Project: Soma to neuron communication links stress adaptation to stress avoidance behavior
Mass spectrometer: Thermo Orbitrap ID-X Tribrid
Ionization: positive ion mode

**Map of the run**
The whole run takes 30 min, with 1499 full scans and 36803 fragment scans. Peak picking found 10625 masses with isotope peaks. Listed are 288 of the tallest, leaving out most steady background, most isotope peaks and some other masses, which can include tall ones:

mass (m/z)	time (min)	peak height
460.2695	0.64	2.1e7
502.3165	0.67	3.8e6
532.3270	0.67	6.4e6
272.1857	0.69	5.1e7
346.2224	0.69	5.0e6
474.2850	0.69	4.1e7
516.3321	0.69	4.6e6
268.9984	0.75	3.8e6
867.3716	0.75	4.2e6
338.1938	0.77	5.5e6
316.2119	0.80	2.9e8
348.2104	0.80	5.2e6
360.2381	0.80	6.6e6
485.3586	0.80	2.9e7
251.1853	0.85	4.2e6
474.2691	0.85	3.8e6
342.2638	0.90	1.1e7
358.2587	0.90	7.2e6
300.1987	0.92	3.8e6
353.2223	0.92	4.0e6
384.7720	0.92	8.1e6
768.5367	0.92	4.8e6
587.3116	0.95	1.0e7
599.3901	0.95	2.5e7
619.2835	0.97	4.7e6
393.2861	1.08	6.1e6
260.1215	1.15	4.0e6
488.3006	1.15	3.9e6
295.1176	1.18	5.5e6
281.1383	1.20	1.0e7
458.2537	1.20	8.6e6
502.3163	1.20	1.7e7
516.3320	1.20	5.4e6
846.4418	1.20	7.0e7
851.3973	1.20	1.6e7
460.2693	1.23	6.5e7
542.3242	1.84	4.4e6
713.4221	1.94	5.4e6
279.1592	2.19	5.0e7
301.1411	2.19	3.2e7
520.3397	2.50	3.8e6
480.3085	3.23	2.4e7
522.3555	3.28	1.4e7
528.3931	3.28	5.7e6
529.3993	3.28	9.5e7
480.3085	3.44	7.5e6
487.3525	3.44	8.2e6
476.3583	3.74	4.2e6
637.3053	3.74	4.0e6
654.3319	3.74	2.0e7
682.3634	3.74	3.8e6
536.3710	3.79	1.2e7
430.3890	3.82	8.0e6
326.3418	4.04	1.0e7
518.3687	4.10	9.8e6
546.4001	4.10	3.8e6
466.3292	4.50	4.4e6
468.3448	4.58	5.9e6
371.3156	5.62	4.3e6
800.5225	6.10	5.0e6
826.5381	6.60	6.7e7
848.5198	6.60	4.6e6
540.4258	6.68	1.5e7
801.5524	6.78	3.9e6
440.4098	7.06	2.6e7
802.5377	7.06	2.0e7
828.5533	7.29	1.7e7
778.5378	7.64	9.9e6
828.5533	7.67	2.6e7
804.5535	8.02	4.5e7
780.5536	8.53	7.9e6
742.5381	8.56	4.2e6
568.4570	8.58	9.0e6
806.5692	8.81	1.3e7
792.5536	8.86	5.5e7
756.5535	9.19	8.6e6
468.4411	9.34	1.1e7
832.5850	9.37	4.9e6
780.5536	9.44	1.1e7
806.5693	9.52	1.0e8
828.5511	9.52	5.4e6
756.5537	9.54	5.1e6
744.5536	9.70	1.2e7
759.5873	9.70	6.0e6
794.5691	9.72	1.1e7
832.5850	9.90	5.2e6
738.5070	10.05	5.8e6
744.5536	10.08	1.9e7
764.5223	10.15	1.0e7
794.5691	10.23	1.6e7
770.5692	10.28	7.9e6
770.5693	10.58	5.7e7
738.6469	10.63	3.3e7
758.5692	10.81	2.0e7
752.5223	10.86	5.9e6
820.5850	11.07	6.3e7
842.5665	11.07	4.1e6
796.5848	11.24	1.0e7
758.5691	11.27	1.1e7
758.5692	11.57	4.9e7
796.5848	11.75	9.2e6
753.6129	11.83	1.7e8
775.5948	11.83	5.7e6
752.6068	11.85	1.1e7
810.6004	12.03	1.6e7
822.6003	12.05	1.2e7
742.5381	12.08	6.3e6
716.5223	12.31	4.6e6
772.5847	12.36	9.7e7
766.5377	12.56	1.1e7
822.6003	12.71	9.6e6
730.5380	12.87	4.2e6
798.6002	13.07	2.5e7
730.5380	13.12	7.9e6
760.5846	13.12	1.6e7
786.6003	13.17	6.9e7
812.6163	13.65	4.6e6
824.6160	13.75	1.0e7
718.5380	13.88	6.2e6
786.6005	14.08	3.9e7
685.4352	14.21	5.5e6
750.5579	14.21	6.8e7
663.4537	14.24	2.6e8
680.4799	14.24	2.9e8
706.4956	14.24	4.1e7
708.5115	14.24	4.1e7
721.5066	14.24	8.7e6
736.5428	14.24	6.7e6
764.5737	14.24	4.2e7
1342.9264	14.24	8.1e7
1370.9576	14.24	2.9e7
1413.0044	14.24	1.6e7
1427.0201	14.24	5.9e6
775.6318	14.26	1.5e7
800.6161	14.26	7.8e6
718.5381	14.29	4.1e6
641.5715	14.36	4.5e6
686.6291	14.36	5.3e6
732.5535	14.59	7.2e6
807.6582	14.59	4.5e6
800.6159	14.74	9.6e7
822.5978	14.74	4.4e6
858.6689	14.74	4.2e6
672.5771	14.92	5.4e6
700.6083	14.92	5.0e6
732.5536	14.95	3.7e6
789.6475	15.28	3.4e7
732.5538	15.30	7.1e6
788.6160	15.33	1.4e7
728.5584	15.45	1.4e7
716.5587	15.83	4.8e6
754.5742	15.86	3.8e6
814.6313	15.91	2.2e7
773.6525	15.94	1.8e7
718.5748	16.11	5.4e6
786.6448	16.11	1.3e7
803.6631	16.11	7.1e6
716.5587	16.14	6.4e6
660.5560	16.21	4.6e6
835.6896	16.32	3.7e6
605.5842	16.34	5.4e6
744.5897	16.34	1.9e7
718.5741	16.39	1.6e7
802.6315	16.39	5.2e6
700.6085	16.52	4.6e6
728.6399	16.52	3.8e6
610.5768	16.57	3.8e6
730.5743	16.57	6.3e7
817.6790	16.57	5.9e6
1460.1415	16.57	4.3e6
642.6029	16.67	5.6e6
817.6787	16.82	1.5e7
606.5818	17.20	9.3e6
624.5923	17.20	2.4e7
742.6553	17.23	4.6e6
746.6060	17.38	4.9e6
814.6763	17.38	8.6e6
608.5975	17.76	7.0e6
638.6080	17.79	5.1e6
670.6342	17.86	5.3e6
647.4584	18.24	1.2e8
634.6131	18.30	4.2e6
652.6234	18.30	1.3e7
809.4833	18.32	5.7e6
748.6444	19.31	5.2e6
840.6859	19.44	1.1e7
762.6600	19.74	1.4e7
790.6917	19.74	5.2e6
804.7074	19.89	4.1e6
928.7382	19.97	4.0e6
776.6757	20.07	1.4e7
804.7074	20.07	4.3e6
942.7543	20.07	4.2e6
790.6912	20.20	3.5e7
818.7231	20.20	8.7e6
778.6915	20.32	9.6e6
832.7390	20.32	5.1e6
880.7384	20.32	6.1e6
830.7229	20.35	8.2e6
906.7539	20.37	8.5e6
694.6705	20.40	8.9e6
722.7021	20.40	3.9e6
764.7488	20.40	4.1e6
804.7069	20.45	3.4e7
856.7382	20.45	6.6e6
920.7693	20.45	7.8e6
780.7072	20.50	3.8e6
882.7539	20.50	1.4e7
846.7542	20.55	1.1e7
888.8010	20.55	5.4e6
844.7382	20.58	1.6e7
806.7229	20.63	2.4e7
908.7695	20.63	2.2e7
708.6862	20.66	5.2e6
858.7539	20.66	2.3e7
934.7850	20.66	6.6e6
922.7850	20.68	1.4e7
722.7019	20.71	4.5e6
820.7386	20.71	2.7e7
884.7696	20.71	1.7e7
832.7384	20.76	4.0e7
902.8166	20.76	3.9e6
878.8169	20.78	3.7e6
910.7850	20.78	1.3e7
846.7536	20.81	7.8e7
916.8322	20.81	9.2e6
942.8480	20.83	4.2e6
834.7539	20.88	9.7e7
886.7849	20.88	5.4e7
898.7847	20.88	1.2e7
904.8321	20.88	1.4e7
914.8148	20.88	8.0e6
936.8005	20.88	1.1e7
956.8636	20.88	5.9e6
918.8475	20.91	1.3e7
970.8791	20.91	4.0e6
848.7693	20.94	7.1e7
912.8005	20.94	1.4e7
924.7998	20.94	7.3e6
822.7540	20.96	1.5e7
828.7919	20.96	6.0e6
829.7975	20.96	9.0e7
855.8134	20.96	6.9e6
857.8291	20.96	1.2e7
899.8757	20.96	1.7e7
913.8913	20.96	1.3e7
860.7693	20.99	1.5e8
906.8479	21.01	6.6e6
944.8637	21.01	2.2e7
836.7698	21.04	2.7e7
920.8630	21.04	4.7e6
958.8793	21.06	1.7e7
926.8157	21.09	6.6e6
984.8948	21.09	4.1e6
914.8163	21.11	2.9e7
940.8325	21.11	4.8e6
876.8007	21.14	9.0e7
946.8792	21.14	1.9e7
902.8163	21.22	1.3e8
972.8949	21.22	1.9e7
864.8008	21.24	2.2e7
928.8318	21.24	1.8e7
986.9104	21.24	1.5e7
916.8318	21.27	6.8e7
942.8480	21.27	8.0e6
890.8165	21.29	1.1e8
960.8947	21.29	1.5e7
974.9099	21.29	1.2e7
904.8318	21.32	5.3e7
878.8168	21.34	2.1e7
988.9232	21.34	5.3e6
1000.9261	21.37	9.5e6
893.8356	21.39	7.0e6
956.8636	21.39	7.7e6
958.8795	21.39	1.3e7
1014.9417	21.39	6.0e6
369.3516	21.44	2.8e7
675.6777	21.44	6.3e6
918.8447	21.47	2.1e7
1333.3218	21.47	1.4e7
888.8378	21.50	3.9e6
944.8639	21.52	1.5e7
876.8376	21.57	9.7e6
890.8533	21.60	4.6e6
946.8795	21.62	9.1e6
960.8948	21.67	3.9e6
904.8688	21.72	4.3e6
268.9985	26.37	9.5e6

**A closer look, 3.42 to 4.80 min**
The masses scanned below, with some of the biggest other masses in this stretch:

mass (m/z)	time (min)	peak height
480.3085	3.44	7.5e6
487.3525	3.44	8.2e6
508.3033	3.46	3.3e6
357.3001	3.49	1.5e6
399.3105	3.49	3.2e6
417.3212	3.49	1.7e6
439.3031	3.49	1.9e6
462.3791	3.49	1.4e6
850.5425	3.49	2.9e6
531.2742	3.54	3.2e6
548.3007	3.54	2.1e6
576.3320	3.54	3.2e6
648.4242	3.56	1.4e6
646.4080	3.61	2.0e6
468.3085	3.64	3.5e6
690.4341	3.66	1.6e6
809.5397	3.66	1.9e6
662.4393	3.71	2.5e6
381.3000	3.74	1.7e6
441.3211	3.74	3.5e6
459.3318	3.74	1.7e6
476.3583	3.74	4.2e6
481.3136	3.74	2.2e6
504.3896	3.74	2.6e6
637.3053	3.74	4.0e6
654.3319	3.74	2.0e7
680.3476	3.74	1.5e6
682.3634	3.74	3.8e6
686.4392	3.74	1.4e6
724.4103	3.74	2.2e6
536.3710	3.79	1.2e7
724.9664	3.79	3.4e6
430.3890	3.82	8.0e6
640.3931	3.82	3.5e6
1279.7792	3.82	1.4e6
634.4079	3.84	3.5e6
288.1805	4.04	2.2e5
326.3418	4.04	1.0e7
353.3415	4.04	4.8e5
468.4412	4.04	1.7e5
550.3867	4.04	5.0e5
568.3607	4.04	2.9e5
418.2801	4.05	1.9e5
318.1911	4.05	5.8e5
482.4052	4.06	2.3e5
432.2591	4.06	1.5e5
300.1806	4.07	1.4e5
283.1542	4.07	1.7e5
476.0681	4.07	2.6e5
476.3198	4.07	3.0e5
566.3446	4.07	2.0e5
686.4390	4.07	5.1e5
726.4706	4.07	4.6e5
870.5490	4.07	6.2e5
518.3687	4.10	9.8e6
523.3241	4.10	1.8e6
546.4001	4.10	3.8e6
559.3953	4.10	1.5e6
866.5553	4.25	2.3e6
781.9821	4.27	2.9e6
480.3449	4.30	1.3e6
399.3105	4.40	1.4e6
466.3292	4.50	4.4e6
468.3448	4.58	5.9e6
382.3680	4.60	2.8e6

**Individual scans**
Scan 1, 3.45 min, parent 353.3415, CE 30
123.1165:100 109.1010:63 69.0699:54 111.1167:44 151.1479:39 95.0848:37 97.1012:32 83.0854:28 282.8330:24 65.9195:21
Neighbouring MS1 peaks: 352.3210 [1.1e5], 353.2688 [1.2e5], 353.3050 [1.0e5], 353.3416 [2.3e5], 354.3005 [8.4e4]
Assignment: Peaks explained: 151.1479 C11H19+, 123.1165 C9H15+, 111.1167 C8H15+, 109.1010 C8H13+, 95.0848 C7H11+, 69.0699 C5H9+. Likely formula C23H44O2 ([M+H]+, ion C23H45O2+). (p = 0.83) The spectrum may be mixed.

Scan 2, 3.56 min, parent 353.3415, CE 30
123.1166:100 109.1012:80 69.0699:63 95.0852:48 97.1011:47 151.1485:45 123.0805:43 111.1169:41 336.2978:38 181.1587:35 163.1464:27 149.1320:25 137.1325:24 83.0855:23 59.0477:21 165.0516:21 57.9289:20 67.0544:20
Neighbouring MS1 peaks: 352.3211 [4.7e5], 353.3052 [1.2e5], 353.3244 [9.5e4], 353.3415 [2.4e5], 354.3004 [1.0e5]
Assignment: Fragment formulas: 123.1166 C9H15+, 109.1012 C8H13+, 95.0852 C7H11+, 69.0699 C5H9+. Likely formula C23H44O2 ([M+H]+, ion C23H45O2+). (p = 0.71) The spectrum may be mixed.

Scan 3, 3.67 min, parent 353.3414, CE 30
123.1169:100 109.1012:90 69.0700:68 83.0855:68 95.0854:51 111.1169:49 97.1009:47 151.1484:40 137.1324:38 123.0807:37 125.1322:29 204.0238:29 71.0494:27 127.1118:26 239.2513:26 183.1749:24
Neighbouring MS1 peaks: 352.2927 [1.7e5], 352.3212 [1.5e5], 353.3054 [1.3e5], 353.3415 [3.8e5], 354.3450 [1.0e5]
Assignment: Assigned ions: 123.1169 C9H15+, 109.1012 C8H13+, 69.0700 C5H9+. Likely formula C23H44O2 ([M+H]+, ion C23H45O2+). (p = 0.72)

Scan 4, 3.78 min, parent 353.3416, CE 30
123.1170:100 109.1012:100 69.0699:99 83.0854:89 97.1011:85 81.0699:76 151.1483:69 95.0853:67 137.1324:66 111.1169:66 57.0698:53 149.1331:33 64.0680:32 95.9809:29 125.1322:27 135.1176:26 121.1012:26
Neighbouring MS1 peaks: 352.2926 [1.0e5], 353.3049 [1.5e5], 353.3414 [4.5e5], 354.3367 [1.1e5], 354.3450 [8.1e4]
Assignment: Fragment formulas: 123.1170 C9H15+, 109.1012 C8H13+. Likely formula C23H44O2 ([M+H]+, ion C23H45O2+). (p = 0.86)

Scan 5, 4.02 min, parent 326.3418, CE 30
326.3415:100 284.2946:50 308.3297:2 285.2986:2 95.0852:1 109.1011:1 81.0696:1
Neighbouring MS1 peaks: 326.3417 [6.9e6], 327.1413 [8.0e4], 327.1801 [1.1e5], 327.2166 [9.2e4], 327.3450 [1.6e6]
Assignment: Likely formula C21H43NO ([M+H]+, ion C21H44NO+). (p = 0.87).
Ranked candidates for C21H43NO [M+H]+: N-propan-2-yloctadecanamide, CCCCCCCCCCCCCCCCCC(=O)NC(C)C (0.22); not listed (0.78)

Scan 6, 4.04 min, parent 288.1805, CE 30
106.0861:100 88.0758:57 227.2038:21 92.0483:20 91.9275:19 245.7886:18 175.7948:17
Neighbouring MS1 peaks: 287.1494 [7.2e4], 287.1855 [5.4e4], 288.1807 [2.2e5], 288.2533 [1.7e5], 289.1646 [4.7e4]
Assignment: The ion is C14H26NO5+. A better scan would help confirm this. (p = 0.96) The spectrum may be mixed.

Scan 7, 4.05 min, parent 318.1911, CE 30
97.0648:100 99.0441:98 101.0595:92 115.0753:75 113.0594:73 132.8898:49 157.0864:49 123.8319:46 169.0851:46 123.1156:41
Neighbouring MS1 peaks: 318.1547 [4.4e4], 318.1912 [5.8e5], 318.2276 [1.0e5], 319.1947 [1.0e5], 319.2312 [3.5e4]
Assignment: Peaks explained: 157.0864 C8H13O3+, 115.0753 C6H11O2+, 113.0594 C6H9O2+, 101.0595 C5H9O2+, 99.0441 C5H7O2+, 97.0648 C6H9O+. Tentative composition C15H28NO6+. (p = 0.87)

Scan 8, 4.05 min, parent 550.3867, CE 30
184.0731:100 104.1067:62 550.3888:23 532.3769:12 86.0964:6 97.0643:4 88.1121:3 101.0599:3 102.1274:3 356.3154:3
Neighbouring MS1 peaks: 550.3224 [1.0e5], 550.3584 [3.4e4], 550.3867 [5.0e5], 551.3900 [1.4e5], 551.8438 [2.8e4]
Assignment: LPC 20:1, C28H56NO7P, [M+H]+; lysophosphatidylcholine by its class-specific fragments.

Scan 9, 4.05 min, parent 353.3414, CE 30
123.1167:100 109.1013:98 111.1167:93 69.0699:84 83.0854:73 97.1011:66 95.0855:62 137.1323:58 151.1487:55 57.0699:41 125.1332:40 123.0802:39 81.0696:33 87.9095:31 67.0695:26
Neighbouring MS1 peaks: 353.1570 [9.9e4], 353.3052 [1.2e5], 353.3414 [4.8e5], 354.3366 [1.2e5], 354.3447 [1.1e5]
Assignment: Assigned product ions: 123.1167 C9H15+, 111.1167 C8H15+, 109.1013 C8H13+, 69.0699 C5H9+. Likely formula C23H44O2 ([M+H]+, ion C23H45O2+). (p = 0.85)

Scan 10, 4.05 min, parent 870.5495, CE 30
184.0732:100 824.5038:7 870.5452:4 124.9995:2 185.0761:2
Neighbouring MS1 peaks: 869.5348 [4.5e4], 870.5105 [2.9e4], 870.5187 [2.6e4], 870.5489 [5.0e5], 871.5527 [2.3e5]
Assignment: Assigned ions: 824.5038 C44H75NO11P+, 184.0732 C5H15NO4P+. Tentative composition C46H81NO12P+. (p = 0.82).
Ranked candidates for C46H81NO12P [M+H]+: CCCCCC(O)C=CC1C(=O)CC(O)C1CCCCCCC(=O)OCC(COP(=O)(O)OCC[N+](C)(C)C)OC(=O)CCCCCCCCc1oc(CCC)c(C)c1C (0.06); CCCCCC(O)C=CC1C(=O)CC(O)C1CCCCCCC(=O)OC(COC(=O)CCCCCCCCc1oc(CCC)c(C)c1C)COP(=O)(O)OCC[N+](C)(C)C (0.06); not listed (0.88)

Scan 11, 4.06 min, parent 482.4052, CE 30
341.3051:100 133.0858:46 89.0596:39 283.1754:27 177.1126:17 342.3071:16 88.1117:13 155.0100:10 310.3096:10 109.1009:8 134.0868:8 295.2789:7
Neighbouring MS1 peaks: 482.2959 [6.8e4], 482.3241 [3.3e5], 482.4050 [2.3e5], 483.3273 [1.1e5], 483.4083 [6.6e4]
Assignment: Peaks explained: 283.1754 C12H27O7+, 109.1009 C8H13+. Likely formula C25H52O7 ([M+NH4]+, ion C25H56NO7+). (p = 0.80) The spectrum may be mixed.

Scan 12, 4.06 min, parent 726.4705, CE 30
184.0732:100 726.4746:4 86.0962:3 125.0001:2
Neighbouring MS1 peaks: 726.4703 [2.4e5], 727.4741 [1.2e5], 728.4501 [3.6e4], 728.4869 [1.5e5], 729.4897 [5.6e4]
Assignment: Tentative composition C39H69NO9P+. Another ion of the same compound would help confirm this. (p = 0.65)

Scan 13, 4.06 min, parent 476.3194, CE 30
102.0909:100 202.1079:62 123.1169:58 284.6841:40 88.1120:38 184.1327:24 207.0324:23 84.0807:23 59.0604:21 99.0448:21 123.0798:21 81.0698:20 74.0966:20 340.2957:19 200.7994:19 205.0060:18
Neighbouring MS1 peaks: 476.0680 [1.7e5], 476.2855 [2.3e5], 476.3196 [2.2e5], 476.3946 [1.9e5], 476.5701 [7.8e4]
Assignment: Fragments with one fitting formula: 123.1169 C9H15+, 102.0909 C5H12NO+, 88.1120 C5H14N+, 84.0807 C5H10N+, 59.0604 C2H7N2+. Often a marker: 84.0807 (lysine or pipecolate immonium); isomers are possible. No confident formula. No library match. The spectrum may be mixed.

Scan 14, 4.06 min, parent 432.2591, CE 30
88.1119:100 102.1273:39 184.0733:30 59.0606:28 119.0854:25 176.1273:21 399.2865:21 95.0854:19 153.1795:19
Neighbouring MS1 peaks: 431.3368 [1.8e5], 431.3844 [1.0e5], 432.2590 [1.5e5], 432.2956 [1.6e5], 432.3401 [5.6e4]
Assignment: Fragments with one fitting formula: 119.0854 C9H11+, 102.1273 C6H16N+, 95.0854 C7H11+, 88.1119 C5H14N+, 59.0606 C2H7N2+. No confident formula. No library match. The spectrum may be mixed.

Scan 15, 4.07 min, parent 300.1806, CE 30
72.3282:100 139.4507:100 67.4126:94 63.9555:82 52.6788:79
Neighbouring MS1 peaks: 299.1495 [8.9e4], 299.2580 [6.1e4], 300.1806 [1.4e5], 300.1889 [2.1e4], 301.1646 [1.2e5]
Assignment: Tentative composition C15H26NO5+. A better scan would help confirm this. Much of the strong signal is not assigned to this ion.

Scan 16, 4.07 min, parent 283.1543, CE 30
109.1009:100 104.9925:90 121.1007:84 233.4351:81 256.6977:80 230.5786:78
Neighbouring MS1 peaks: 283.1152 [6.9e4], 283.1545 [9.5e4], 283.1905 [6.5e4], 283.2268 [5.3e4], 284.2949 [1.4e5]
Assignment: Neutral losses: C6H10O5 to 121.1007. Tentative composition C15H23O5+. Another ion of the same compound would help confirm this. Much of the strong signal is not assigned to this ion. The spectrum may be mixed.

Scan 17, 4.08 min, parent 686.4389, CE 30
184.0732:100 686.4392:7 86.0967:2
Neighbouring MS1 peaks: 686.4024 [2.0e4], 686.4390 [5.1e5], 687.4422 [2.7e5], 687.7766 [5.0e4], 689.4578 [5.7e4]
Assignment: Likely the lipid PS 30:2 (C36H66NO10P, [M+H-H2O]+). (p = 0.72)

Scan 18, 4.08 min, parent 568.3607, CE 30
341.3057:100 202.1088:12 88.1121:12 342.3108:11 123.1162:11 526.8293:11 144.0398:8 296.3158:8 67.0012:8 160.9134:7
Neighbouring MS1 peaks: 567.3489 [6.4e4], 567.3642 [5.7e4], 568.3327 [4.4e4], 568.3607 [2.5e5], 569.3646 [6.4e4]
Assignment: Fragments with one fitting formula: 123.1162 C9H15+, 88.1121 C5H14N+. No confident formula. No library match.

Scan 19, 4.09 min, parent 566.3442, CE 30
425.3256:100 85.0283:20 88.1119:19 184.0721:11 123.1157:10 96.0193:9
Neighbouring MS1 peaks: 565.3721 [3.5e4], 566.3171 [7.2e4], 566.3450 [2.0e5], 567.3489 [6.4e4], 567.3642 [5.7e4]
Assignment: Neutral losses: C2H8NO4P to 425.3256. Tentative composition C27H53NO9P+. A better scan would help confirm this. (p = 0.77)

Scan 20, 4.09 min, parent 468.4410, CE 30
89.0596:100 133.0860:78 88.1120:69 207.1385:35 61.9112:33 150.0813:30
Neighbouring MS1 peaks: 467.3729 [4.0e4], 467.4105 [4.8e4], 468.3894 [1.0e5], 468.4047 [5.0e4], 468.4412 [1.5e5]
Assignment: Tentative composition C29H58NO3+. A better scan would help confirm this. (p = 0.76) The spectrum may be mixed.

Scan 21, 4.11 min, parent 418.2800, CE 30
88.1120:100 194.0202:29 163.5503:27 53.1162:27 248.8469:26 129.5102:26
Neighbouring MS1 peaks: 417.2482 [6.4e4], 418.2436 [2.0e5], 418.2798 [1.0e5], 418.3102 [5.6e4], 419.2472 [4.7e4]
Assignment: The ion is C21H40NO7+. A better scan would help confirm this. The spectrum may be mixed.

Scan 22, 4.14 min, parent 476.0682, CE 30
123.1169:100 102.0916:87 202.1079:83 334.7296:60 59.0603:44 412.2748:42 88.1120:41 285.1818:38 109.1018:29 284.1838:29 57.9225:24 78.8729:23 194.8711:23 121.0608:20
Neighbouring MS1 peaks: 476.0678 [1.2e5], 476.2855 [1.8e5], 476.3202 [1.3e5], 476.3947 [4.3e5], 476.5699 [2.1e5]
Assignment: Fragments with one fitting formula: 123.1169 C9H15+, 102.0916 C5H12NO+, 88.1120 C5H14N+, 59.0603 C2H7N2+. No confident formula. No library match. The spectrum may be mixed.

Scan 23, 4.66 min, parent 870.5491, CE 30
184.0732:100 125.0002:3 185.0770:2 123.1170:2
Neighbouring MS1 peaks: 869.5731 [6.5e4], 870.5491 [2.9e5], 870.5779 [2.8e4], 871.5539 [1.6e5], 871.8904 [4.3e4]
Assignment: Tentative composition C46H81NO12P+. (p = 0.76).
Ranked candidates: CCCCCC(O)C=CC1C(=O)CC(O)C1CCCCCCC(=O)OC(COC(=O)CCCCCCCCc1oc(CCC)c(C)c1C)COP(=O)(O)OCC[N+](C)(C)C as [M+H]+ (0.15); CCCCCC(O)C=CC1C(=O)CC(O)C1CCCCCCC(=O)OCC(COP(=O)(O)OCC[N+](C)(C)C)OC(=O)CCCCCCCCc1oc(CCC)c(C)c1C as [M+H]+ (0.08); CCC=CCC(C=CC1C2CC(OO2)C1CC=CCCCC(=O)OC(COC(=O)CCCCCCCC=CCCCCCCCC)COP(=O)([O-])OCC[N+](C)(C)C)OO as [M+H]+ (0.03); not listed (0.74)

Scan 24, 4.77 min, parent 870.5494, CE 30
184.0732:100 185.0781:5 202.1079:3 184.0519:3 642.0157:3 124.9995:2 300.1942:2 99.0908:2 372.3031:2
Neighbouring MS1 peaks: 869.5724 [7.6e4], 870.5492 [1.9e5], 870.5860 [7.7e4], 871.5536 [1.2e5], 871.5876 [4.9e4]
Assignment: Tentative composition C46H81NO12P+. A better scan would help confirm this. (p = 0.81)

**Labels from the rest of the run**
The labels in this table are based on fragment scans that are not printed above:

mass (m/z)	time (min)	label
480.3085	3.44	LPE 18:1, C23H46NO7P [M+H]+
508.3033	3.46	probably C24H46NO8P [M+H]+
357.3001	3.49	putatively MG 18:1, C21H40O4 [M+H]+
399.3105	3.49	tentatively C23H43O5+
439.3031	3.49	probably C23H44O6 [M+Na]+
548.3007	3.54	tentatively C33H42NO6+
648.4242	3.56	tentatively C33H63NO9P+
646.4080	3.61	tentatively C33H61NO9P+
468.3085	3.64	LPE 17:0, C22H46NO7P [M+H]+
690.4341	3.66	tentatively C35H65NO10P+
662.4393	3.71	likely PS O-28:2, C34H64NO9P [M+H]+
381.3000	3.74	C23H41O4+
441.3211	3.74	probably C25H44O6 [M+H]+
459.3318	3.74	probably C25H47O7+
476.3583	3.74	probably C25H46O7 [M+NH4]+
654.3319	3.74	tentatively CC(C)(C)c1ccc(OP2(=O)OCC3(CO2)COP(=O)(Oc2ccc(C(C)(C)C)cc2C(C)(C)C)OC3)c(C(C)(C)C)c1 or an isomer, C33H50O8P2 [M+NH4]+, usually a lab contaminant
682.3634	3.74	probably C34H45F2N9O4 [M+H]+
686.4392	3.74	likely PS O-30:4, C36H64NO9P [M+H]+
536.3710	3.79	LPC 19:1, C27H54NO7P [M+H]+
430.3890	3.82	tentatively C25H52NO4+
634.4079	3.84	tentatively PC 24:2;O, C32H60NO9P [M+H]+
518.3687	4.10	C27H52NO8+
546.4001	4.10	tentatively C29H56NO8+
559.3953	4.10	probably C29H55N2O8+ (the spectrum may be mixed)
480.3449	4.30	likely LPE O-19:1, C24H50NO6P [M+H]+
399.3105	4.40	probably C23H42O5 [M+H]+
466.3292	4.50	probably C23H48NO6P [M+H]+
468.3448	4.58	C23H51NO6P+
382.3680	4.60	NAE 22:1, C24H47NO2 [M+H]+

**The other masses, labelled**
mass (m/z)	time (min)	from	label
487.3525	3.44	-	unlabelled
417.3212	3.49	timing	probably [M+H]+ of the molecule that gives 439.3031 (C23H44O6)
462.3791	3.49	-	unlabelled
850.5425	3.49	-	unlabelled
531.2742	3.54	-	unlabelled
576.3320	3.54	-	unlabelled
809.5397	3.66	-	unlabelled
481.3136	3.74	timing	probably [M+Na]+ of the molecule that gives 476.3583 (C25H46O7)
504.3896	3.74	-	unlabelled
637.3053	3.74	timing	probably [M+H]+ of the molecule that gives 654.3319 (C33H50O8P2), usually a lab contaminant
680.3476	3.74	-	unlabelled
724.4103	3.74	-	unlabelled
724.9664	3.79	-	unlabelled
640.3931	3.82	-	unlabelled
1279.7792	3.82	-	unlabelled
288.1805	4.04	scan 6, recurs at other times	probably C14H26NO5+ (the spectrum may be mixed) (perhaps background, or a peak's tail)
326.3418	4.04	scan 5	probably C21H43NO [M+H]+
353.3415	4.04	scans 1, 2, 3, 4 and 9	probably C23H44O2 [M+H]+ (the spectrum may be mixed)
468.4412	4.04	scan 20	tentatively C29H58NO3+ (the spectrum may be mixed)
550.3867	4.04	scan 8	LPC 20:1, C28H56NO7P [M+H]+
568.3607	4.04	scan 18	unlabelled
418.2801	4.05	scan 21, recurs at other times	probably C21H40NO7+ (the spectrum may be mixed) (perhaps background, or a peak's tail)
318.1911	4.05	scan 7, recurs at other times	tentatively C15H28NO6+ (perhaps background, or a peak's tail)
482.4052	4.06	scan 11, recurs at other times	probably C25H52O7 [M+NH4]+ (the spectrum may be mixed) (perhaps background, or a peak's tail)
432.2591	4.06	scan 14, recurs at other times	unlabelled (perhaps background, or a peak's tail)
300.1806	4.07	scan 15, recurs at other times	tentatively C15H26NO5+ (the spectrum may be mixed) (perhaps background, or a peak's tail)
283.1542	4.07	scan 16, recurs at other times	tentatively C15H23O5+ (the spectrum may be mixed) (perhaps background, or a peak's tail)
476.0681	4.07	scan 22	unlabelled
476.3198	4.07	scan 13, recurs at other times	unlabelled (perhaps background, or a peak's tail)
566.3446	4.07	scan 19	tentatively C27H53NO9P+
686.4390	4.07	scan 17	likely PS 30:2, C36H66NO10P [M+H-H2O]+
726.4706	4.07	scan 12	tentatively C39H69NO9P+
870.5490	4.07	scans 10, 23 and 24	tentatively C46H81NO12P+
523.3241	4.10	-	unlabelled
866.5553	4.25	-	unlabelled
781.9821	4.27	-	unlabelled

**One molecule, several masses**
- At 3.49 min, 2 masses probably come from one molecule, C23H44O6: 439.3031 [M+Na]+ and 417.3212 [M+H]+.
- At 3.74 min, 2 masses probably come from one molecule, tentatively CC(C)(C)c1ccc(OP2(=O)OCC3(CO2)COP(=O)(Oc2ccc(C(C)(C)C)cc2C(C)(C)C)OC3)c(C(C)(C)C)c1 or an isomer (C33H50O8P2), usually a lab contaminant: 654.3319 [M+NH4]+ and 637.3053 [M+H]+.
- At 3.74 min, 2 masses probably come from one molecule, C25H46O7: 476.3583 [M+NH4]+ and 481.3136 [M+Na]+.